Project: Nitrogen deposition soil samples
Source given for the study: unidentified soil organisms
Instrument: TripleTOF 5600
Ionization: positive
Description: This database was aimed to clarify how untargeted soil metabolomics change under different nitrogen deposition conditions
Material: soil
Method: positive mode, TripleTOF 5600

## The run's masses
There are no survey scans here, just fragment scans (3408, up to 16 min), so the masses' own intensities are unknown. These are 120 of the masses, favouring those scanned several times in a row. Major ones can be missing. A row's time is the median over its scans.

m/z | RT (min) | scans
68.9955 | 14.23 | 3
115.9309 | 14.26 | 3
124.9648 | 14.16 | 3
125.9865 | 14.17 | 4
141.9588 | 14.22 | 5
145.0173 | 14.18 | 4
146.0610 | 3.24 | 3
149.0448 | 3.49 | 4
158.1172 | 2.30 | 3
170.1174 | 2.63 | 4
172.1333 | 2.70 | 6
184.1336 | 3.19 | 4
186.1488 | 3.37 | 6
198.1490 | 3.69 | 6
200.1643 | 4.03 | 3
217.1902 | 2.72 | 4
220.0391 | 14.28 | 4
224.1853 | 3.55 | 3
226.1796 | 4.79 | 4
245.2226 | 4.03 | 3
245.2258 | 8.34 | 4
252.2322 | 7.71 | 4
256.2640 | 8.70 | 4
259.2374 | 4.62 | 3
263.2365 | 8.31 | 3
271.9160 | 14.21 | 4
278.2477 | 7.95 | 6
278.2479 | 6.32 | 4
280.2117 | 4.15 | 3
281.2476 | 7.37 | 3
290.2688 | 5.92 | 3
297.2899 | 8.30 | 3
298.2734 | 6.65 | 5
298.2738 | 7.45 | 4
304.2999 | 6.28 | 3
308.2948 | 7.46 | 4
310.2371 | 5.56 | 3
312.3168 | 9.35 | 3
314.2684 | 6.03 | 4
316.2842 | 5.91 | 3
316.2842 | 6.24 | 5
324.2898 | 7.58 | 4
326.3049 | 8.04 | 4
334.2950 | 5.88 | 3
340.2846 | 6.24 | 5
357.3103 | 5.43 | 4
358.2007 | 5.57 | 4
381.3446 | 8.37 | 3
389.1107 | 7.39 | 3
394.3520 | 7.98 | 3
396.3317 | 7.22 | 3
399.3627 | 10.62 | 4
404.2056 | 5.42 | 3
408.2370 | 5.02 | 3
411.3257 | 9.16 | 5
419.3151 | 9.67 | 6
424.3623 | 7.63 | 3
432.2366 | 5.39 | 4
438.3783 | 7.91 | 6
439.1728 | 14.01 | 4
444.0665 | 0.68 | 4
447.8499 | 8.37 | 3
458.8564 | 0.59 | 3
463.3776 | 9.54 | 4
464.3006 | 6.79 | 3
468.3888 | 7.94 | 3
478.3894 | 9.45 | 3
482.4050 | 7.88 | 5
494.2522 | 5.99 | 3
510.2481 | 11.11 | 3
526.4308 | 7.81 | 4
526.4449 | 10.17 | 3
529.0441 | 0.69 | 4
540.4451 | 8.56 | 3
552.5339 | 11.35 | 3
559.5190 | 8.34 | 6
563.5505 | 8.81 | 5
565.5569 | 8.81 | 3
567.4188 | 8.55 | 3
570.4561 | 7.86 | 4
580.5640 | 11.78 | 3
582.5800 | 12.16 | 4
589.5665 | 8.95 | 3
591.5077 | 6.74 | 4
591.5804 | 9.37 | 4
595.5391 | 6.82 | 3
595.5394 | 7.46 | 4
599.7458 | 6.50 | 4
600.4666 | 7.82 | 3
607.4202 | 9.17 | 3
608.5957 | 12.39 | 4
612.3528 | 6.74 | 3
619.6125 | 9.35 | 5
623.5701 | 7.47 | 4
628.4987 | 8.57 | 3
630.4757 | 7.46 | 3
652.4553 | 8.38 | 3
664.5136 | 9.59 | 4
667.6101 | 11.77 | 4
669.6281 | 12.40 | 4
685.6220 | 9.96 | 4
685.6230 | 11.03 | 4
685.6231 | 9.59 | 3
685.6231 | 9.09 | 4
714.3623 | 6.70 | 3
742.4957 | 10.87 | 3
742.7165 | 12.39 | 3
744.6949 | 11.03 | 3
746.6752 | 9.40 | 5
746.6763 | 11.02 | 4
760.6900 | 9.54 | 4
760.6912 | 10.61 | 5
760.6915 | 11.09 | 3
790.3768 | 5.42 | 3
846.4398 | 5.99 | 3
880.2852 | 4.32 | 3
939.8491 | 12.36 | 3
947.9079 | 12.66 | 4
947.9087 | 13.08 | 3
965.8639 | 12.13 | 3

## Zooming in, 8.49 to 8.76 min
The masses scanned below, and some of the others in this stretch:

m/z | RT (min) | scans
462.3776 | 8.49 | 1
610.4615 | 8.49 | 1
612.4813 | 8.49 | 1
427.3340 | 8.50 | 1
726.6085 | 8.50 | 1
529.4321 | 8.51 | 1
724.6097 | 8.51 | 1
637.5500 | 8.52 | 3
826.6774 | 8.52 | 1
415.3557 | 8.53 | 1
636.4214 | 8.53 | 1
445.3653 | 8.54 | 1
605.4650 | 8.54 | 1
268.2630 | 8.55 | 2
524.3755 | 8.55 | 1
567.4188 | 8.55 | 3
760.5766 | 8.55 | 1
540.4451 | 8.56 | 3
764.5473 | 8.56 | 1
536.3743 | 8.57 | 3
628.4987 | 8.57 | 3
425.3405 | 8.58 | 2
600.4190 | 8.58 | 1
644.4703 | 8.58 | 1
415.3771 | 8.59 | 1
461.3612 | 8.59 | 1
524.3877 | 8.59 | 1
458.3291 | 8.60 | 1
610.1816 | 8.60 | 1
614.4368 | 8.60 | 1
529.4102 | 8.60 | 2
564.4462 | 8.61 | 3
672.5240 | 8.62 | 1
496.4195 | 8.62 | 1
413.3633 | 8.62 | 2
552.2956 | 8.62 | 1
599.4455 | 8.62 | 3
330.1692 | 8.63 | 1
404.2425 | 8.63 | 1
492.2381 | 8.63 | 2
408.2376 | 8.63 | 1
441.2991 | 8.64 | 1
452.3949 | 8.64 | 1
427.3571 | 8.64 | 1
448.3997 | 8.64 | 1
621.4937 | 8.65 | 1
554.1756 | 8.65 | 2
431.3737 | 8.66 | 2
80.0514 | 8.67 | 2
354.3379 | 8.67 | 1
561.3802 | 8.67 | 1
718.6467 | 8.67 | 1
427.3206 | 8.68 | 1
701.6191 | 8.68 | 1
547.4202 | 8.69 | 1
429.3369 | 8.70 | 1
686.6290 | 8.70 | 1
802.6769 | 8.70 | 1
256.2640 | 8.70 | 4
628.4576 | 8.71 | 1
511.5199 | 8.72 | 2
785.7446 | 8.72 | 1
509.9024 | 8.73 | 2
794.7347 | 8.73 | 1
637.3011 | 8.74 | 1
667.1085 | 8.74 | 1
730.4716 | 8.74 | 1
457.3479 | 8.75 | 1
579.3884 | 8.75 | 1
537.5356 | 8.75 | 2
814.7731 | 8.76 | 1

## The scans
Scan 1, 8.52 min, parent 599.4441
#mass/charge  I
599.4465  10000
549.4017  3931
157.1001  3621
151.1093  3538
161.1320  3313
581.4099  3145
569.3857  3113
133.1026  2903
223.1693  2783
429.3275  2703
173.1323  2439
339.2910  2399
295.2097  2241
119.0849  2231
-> Ion formula probably C41H59O3+. A better scan would help confirm this.

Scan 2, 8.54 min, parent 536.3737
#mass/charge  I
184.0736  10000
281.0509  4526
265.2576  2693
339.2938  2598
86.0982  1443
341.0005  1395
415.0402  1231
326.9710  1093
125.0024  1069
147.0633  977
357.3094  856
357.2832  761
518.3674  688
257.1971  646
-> Ion formula probably C27H55NO7P+. Estimated probability 0.69.
Peaks:
- 184.0736 C5H15NO4P+
- 339.2938 C24H37N+•

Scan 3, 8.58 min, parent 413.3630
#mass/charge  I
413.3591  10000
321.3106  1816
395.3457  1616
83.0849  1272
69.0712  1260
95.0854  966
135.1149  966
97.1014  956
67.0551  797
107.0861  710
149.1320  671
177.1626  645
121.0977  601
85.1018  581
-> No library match. Formula: undetermined. Fragments with one fitting formula: 149.1320 C11H17+, 107.0861 C8H11+, 97.1014 C7H13+, 95.0854 C7H11+, 85.1018 C6H13+, 83.0849 C6H11+, 67.0551 C5H7+.

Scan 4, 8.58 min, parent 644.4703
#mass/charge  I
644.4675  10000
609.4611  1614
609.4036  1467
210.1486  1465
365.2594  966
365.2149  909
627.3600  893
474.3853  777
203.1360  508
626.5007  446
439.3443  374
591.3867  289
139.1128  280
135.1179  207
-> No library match. Formula: undetermined. Fragments with one fitting formula: 139.1128 C9H15O+, 135.1179 C10H15+.

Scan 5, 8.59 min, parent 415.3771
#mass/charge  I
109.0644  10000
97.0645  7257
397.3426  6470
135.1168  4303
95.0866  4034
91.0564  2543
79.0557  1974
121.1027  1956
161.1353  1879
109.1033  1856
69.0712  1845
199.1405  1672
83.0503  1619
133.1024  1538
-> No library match. Formula: undetermined. Fragments with one fitting formula: 135.1168 C10H15+, 133.1024 C10H13+, 95.0866 C7H11+, 83.0503 C5H7O+.

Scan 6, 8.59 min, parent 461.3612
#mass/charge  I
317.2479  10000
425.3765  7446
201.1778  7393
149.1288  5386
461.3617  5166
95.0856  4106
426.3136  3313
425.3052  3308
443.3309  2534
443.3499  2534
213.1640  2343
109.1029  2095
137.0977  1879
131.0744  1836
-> Ion formula probably C29H49O4+.

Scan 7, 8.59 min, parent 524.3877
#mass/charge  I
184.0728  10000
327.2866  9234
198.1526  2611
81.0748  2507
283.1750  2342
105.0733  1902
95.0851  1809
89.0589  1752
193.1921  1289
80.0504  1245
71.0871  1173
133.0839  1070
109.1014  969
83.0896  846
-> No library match. Formula: undetermined. Fragments with one fitting formula: 109.1014 C8H13+, 95.0851 C7H11+, 89.0589 C4H9O2+, 80.0504 C5H6N+.

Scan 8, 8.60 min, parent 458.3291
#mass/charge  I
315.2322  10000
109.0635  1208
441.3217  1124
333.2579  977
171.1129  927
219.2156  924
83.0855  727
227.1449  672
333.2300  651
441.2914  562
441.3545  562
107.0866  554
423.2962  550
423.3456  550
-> Likely formula C28H40O4 ([M+NH4]+, ion C28H44NO4+). A better scan would help confirm this. Estimated probability 0.77.
Ranked candidates for C28H40O4 [M+NH4]+:
- Jiangxienone, CC(C)C(C)C=CC(C)C1CCC2C(=CC(=O)OC3(C)CCC=CC3=O)C(=O)CCC21C, p=40%
- other, p=60%
Peaks:
- 83.0855 C6H11+
- 107.0866 C8H11+
- 227.1449 C16H19O+
- 315.2322 C21H31O2+
- 333.2579 C25H33+
- 441.3217 C28H43NO3+•

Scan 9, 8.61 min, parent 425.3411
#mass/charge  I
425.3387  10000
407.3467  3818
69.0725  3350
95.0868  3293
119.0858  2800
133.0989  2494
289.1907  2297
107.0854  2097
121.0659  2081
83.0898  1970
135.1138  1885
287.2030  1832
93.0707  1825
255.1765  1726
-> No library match. Formula: undetermined. Fragments with one fitting formula: 121.0659 C8H9O+, 119.0858 C9H11+, 107.0854 C8H11+, 93.0707 C7H9+.

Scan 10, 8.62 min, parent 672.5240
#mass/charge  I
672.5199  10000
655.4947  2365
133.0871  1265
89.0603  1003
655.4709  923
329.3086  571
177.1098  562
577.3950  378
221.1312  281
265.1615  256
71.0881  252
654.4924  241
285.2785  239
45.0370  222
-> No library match. Formula: undetermined. Fragments with one fitting formula: 133.0871 C6H13O3+, 89.0603 C4H9O2+.

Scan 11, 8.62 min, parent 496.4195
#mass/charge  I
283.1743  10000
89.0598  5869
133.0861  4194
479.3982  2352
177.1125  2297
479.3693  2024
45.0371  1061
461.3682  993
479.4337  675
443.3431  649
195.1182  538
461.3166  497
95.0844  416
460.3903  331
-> Likely formula C26H54O7 ([M+NH4]+, ion C26H58NO7+). Estimated probability 0.87.
Peaks:
- 283.1743 C12H27O7+
- 479.3982 C26H55O7+

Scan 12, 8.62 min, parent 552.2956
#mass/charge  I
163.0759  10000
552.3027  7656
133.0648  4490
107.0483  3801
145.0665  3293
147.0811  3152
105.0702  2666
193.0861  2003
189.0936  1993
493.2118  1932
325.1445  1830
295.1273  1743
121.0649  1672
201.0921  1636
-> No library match. Formula: undetermined. Fragments with one fitting formula: 105.0702 C8H9+.

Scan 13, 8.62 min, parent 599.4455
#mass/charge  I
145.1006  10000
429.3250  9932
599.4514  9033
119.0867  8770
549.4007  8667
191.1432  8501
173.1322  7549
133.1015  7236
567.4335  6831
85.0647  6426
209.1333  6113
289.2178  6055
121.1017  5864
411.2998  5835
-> Ion formula probably C41H59O3+. Estimated probability 0.83.
Peaks:
- 85.0647 C5H9O+
- 119.0867 C9H11+
- 121.1017 C9H13+
- 133.1015 C10H13+
- 145.1006 C11H13+
- 173.1322 C13H17+
- 191.1432 C13H19O+
- 209.1333 C16H17+
- 289.2178 C19H29O2+
- 599.4514 C41H59O3+ precursor

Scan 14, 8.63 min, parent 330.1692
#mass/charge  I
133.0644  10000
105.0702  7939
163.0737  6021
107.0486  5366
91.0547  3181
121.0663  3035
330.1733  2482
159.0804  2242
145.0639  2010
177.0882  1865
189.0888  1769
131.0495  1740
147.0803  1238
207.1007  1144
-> [M+NH4]+ of C19H20O4; a weak lead is c1cc(OCC2CO2)ccc1Cc1ccc(OCC2CO2)cc1 or something close to it. Estimated probability 0.56. Class: Benzene and substituted derivatives.
Ranked candidates for C19H20O4 [M+NH4]+:
- c1cc(OCC2CO2)ccc1Cc1ccc(OCC2CO2)cc1, p=30%
- c1ccc(OCC2CO2)c(Cc2ccccc2OCC2CO2)c1, p=12%
- c1ccc(OCC2CO2)c(Cc2ccc(OCC3CO3)cc2)c1, p=7%
- other, p=51%
Peaks:
- 91.0547 C7H7+
- 105.0702 C8H9+
- 107.0486 C7H7O+
- 131.0495 C9H7O+
- 133.0644 C9H9O+
- 145.0639 C10H9O+
- 147.0803 C10H11O+
- 159.0804 C11H11O+
- 207.1007 C12H15O3+
- 330.1733 C19H24NO4+ precursor

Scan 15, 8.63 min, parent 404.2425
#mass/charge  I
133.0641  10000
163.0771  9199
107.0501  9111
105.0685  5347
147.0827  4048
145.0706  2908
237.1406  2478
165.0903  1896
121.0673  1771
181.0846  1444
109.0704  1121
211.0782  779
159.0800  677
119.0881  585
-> Composition C23H34NO5+; not identified further. A better scan would help confirm this.

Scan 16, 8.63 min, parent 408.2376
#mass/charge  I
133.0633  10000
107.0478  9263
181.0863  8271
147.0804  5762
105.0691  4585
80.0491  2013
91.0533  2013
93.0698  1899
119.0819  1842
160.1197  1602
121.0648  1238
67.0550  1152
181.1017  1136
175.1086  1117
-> Composition C22H34NO6+; not identified further. Estimated probability 0.99.
Peaks:
- 67.0550 C5H7+
- 91.0533 C7H7+
- 93.0698 C7H9+
- 105.0691 C8H9+
- 121.0648 C8H9O+
- 147.0804 C10H11O+
- 181.0863 C10H13O3+
- 181.1017 C14H13+

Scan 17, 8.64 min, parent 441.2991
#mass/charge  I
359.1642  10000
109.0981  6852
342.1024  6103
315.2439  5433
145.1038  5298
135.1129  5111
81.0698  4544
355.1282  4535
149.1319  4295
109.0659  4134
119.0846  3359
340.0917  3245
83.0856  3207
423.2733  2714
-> Elutes with scan 8, and together they fit one molecule, C28H40O4, as [M+NH4]+ there and [M+H]+ here. From this scan alone: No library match. Formula: undetermined. Fragments with one fitting formula: 135.1129 C5H15N2O2+, 109.0659 C7H9O+, 83.0856 C6H11+, 81.0698 C6H9+.

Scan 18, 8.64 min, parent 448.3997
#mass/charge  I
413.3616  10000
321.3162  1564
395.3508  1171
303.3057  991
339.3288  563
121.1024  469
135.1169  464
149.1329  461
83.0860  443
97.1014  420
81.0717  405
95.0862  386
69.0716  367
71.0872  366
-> Tentatively the lipid MG 22:0;O (C25H50O5, [M+NH4]+). Estimated probability 0.67.
Peaks:
- 83.0860 C6H11+
- 97.1014 C7H13+
- 121.1024 C9H13+
- 135.1169 C10H15+
- 149.1329 C11H17+
- 303.3057 C22H39+
- 321.3162 C22H41O+
- 395.3508 C25H47O3+
- 413.3616 C25H49O4+

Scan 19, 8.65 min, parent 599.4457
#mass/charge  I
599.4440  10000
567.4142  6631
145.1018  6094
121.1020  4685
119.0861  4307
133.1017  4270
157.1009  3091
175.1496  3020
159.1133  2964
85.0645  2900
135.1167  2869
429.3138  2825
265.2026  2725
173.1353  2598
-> Ion formula probably C41H59O3+. Estimated probability 0.60.
Peaks:
- 85.0645 C5H9O+
- 119.0861 C9H11+
- 121.1020 C9H13+
- 133.1017 C10H13+
- 135.1167 C10H15+
- 145.1018 C11H13+
- 157.1009 C12H13+
- 429.3138 C31H41O+
- 599.4440 C41H59O3+ precursor

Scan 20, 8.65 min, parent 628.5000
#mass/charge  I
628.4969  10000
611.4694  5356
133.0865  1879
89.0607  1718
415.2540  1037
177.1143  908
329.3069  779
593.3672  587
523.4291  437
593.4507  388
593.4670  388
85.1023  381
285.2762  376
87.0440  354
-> Likely formula C32H66O10 ([M+NH4]+, ion C32H70NO10+). Estimated probability 0.90. Class: Organooxygen compounds. A better scan would help confirm this.
Ranked candidates for C32H66O10 [M+NH4]+:
- CCCCCCCCCCCCCCOCCOCCOCCOCCOCCOCCOCCOCCOCCO, p=43%
- other, p=57%
Peaks:
- 85.1023 C6H13+
- 87.0440 C4H7O2+
- 89.0607 C4H9O2+
- 133.0865 C6H13O3+
- 177.1143 C11H15NO+•
- 329.3069 C20H41O3+
- 415.2540 C18H39O10+
- 593.4670 C32H65O9+
- 628.4969 C32H70NO10+ precursor

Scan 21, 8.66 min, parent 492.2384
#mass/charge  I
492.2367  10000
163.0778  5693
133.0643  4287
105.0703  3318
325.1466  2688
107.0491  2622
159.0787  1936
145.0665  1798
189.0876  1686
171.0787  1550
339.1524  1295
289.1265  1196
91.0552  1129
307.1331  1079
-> Composition C29H34NO6+; not identified further. Estimated probability 0.99.
Peaks:
- 91.0552 C7H7+
- 105.0703 C8H9+
- 107.0491 C7H7O+
- 133.0643 C9H9O+
- 307.1331 C20H19O3+
- 325.1466 C23H19NO+•
- 492.2367 C29H34NO6+ precursor

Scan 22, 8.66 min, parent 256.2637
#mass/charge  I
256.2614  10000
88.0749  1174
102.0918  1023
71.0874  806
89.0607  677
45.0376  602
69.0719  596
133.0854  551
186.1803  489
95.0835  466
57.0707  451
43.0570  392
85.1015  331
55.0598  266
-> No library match. Formula: undetermined. Fragments with one fitting formula: 88.0749 C4H10NO+, 85.1015 C6H13+, 57.0707 C4H9+.

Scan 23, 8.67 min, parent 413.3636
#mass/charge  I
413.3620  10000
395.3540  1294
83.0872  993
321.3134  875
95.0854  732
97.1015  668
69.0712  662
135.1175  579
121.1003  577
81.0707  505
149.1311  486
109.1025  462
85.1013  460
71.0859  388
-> Appears at about the same time as scan 18, and together they fit one molecule, C25H50O5, as [M+NH4]+ there and [M+H-H2O]+ here. That would make the ion C25H49O4+.

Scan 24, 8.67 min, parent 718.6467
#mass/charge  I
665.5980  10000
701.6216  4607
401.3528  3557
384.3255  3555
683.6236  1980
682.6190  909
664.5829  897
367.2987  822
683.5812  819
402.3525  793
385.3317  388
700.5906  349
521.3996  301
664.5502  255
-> Ion formula probably C44H84N3O4+. Estimated probability 0.83.
Peaks:
- 384.3255 C26H42NO+
- 401.3528 C26H45N2O+
- 665.5980 C44H77N2O2+
- 701.6216 C44H81N2O4+

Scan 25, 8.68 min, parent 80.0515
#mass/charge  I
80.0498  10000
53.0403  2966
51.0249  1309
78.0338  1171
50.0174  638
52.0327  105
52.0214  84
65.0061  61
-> Composition C5H6N+; not identified further.

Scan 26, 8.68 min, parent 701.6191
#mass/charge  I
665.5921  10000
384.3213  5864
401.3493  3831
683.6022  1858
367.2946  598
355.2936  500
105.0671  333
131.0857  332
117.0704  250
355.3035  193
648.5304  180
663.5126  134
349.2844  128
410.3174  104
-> Ion formula probably C44H81N2O4+. Another ion of the same compound would help confirm this.

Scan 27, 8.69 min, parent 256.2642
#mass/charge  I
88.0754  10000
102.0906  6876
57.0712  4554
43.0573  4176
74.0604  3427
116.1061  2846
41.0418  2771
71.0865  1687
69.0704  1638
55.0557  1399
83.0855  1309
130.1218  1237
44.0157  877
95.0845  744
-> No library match. Formula: undetermined. Fragments with one fitting formula: 88.0754 C4H10NO+, 83.0855 C6H11+, 74.0604 C3H8NO+, 71.0865 C5H11+, 69.0704 C5H9+.

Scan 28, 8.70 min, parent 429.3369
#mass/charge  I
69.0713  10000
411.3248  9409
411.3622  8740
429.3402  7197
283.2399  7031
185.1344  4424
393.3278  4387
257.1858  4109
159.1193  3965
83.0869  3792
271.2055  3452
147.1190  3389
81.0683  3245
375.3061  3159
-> Ion formula probably C28H45O3+. A better scan would help confirm this.

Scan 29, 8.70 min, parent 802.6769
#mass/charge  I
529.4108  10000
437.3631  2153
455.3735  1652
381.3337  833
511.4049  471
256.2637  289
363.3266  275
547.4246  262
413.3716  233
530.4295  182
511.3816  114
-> Likely formula C46H88O9 ([M+NH4]+, ion C46H92NO9+). Estimated probability 0.79. Class: Glycerolipids.
Peaks:
- 437.3631 C27H49O4+
- 455.3735 C27H51O5+
- 529.4108 C30H57O7+

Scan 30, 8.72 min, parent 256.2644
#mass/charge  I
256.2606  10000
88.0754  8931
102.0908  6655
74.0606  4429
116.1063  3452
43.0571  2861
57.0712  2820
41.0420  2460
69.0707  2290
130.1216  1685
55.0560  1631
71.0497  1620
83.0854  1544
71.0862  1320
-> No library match. Ranked ion formulas (unconfirmed): C16H34NO+ 0.75. Top candidate: [M+H]+ of C16H33NO. If C16H34NO+: peaks explained: 116.1063 C6H14NO+, 102.0908 C5H12NO+, 88.0754 C4H10NO+, 83.0854 C6H11+, 74.0606 C3H8NO+, 71.0862 C5H11+, 71.0497 C4H7O+, 69.0707 C5H9+.

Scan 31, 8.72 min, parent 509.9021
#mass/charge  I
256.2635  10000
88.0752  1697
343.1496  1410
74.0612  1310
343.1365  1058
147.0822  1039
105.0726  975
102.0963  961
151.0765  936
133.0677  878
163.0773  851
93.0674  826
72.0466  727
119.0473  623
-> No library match. Formula: undetermined. Fragments with one fitting formula: 151.0765 C9H11O2+, 88.0752 C4H10NO+, 74.0612 C3H8NO+.

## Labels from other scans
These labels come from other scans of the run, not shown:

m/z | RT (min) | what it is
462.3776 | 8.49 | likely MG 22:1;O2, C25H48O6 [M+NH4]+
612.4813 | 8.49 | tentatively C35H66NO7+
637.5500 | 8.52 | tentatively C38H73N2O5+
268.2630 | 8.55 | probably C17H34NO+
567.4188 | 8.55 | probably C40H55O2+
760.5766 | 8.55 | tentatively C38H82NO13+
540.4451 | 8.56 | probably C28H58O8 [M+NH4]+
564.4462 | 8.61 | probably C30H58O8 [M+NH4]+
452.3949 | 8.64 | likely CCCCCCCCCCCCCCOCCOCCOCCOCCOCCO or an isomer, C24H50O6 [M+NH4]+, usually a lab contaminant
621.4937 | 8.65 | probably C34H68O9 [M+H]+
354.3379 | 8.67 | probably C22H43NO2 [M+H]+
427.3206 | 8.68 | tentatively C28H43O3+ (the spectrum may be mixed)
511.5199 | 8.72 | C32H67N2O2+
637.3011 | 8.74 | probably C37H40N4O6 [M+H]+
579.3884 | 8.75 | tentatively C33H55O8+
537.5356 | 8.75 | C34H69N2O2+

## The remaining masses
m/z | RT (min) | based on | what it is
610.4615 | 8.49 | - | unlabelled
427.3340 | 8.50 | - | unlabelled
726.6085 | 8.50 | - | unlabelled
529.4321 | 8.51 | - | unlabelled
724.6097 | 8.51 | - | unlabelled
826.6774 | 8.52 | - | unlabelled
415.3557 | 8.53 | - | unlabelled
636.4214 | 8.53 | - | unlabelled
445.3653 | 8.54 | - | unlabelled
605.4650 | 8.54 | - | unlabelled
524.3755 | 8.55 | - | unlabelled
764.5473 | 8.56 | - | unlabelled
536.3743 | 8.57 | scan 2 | tentatively C27H55NO7P+
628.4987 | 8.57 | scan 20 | probably C32H66O10 [M+NH4]+
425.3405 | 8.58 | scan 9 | unlabelled
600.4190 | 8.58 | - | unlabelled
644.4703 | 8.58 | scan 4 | unlabelled
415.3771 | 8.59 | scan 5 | unlabelled
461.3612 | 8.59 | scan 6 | tentatively C29H49O4+
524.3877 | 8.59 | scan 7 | unlabelled
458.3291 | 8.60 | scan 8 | probably C28H40O4 [M+NH4]+
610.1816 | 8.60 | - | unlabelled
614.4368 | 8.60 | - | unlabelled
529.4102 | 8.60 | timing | probably [M+H-H2O]+ of the molecule that gives 564.4462 (C30H58O8)
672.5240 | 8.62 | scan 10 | unlabelled
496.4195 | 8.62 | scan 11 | probably C26H54O7 [M+NH4]+
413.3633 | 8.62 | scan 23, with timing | probably [M+H-H2O]+ of the molecule that gives 448.3997 (tentatively MG 22:0;O)
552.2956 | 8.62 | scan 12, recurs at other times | unlabelled (perhaps background, or a peak's tail)
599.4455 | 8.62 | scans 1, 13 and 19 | tentatively C41H59O3+
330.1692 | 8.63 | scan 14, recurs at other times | tentatively c1cc(OCC2CO2)ccc1Cc1ccc(OCC2CO2)cc1 or an isomer, C19H20O4 [M+NH4]+, usually a lab contaminant (perhaps background, or a peak's tail)
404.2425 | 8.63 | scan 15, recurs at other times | probably C23H34NO5+ (perhaps background, or a peak's tail)
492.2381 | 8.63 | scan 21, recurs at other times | C29H34NO6+ (perhaps background, or a peak's tail)
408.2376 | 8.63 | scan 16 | C22H34NO6+
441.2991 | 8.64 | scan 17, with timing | probably [M+H]+ of the molecule that gives 458.3291 (C28H40O4)
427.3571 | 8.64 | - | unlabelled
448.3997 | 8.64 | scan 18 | tentatively MG 22:0;O, C25H50O5 [M+NH4]+
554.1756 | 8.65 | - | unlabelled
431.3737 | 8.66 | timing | probably [M+H]+ of the molecule that gives 448.3997 (tentatively MG 22:0;O)
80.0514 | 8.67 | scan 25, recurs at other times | probably C5H6N+ (perhaps background, or a peak's tail)
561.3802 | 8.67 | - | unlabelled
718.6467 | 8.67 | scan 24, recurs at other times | tentatively C44H84N3O4+ (perhaps background, or a peak's tail)
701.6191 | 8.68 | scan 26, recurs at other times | tentatively C44H81N2O4+ (perhaps background, or a peak's tail)
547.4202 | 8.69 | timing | probably [M+H]+ of the molecule that gives 564.4462 (C30H58O8)
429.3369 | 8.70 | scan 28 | tentatively C28H45O3+
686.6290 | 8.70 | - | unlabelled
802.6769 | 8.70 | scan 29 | probably C46H88O9 [M+NH4]+
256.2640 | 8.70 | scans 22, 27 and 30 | unlabelled
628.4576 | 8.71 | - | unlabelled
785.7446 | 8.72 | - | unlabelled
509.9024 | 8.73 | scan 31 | unlabelled
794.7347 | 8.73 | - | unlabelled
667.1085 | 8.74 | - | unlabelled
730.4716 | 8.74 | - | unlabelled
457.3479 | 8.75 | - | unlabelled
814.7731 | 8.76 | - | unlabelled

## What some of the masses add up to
- At 8.60 min, 2 masses probably come from one molecule, C28H40O4: 458.3291 [M+NH4]+ and 441.2991 [M+H]+.
- At 8.61 min, 3 masses probably come from one molecule, C30H58O8: 564.4462 [M+NH4]+, 547.4202 [M+H]+ and 529.4102 [M+H-H2O]+.
- At 8.64 min, 3 masses probably come from one molecule, tentatively MG 22:0;O (C25H50O5): 448.3997 [M+NH4]+, 431.3737 [M+H]+ and 413.3633 [M+H-H2O]+.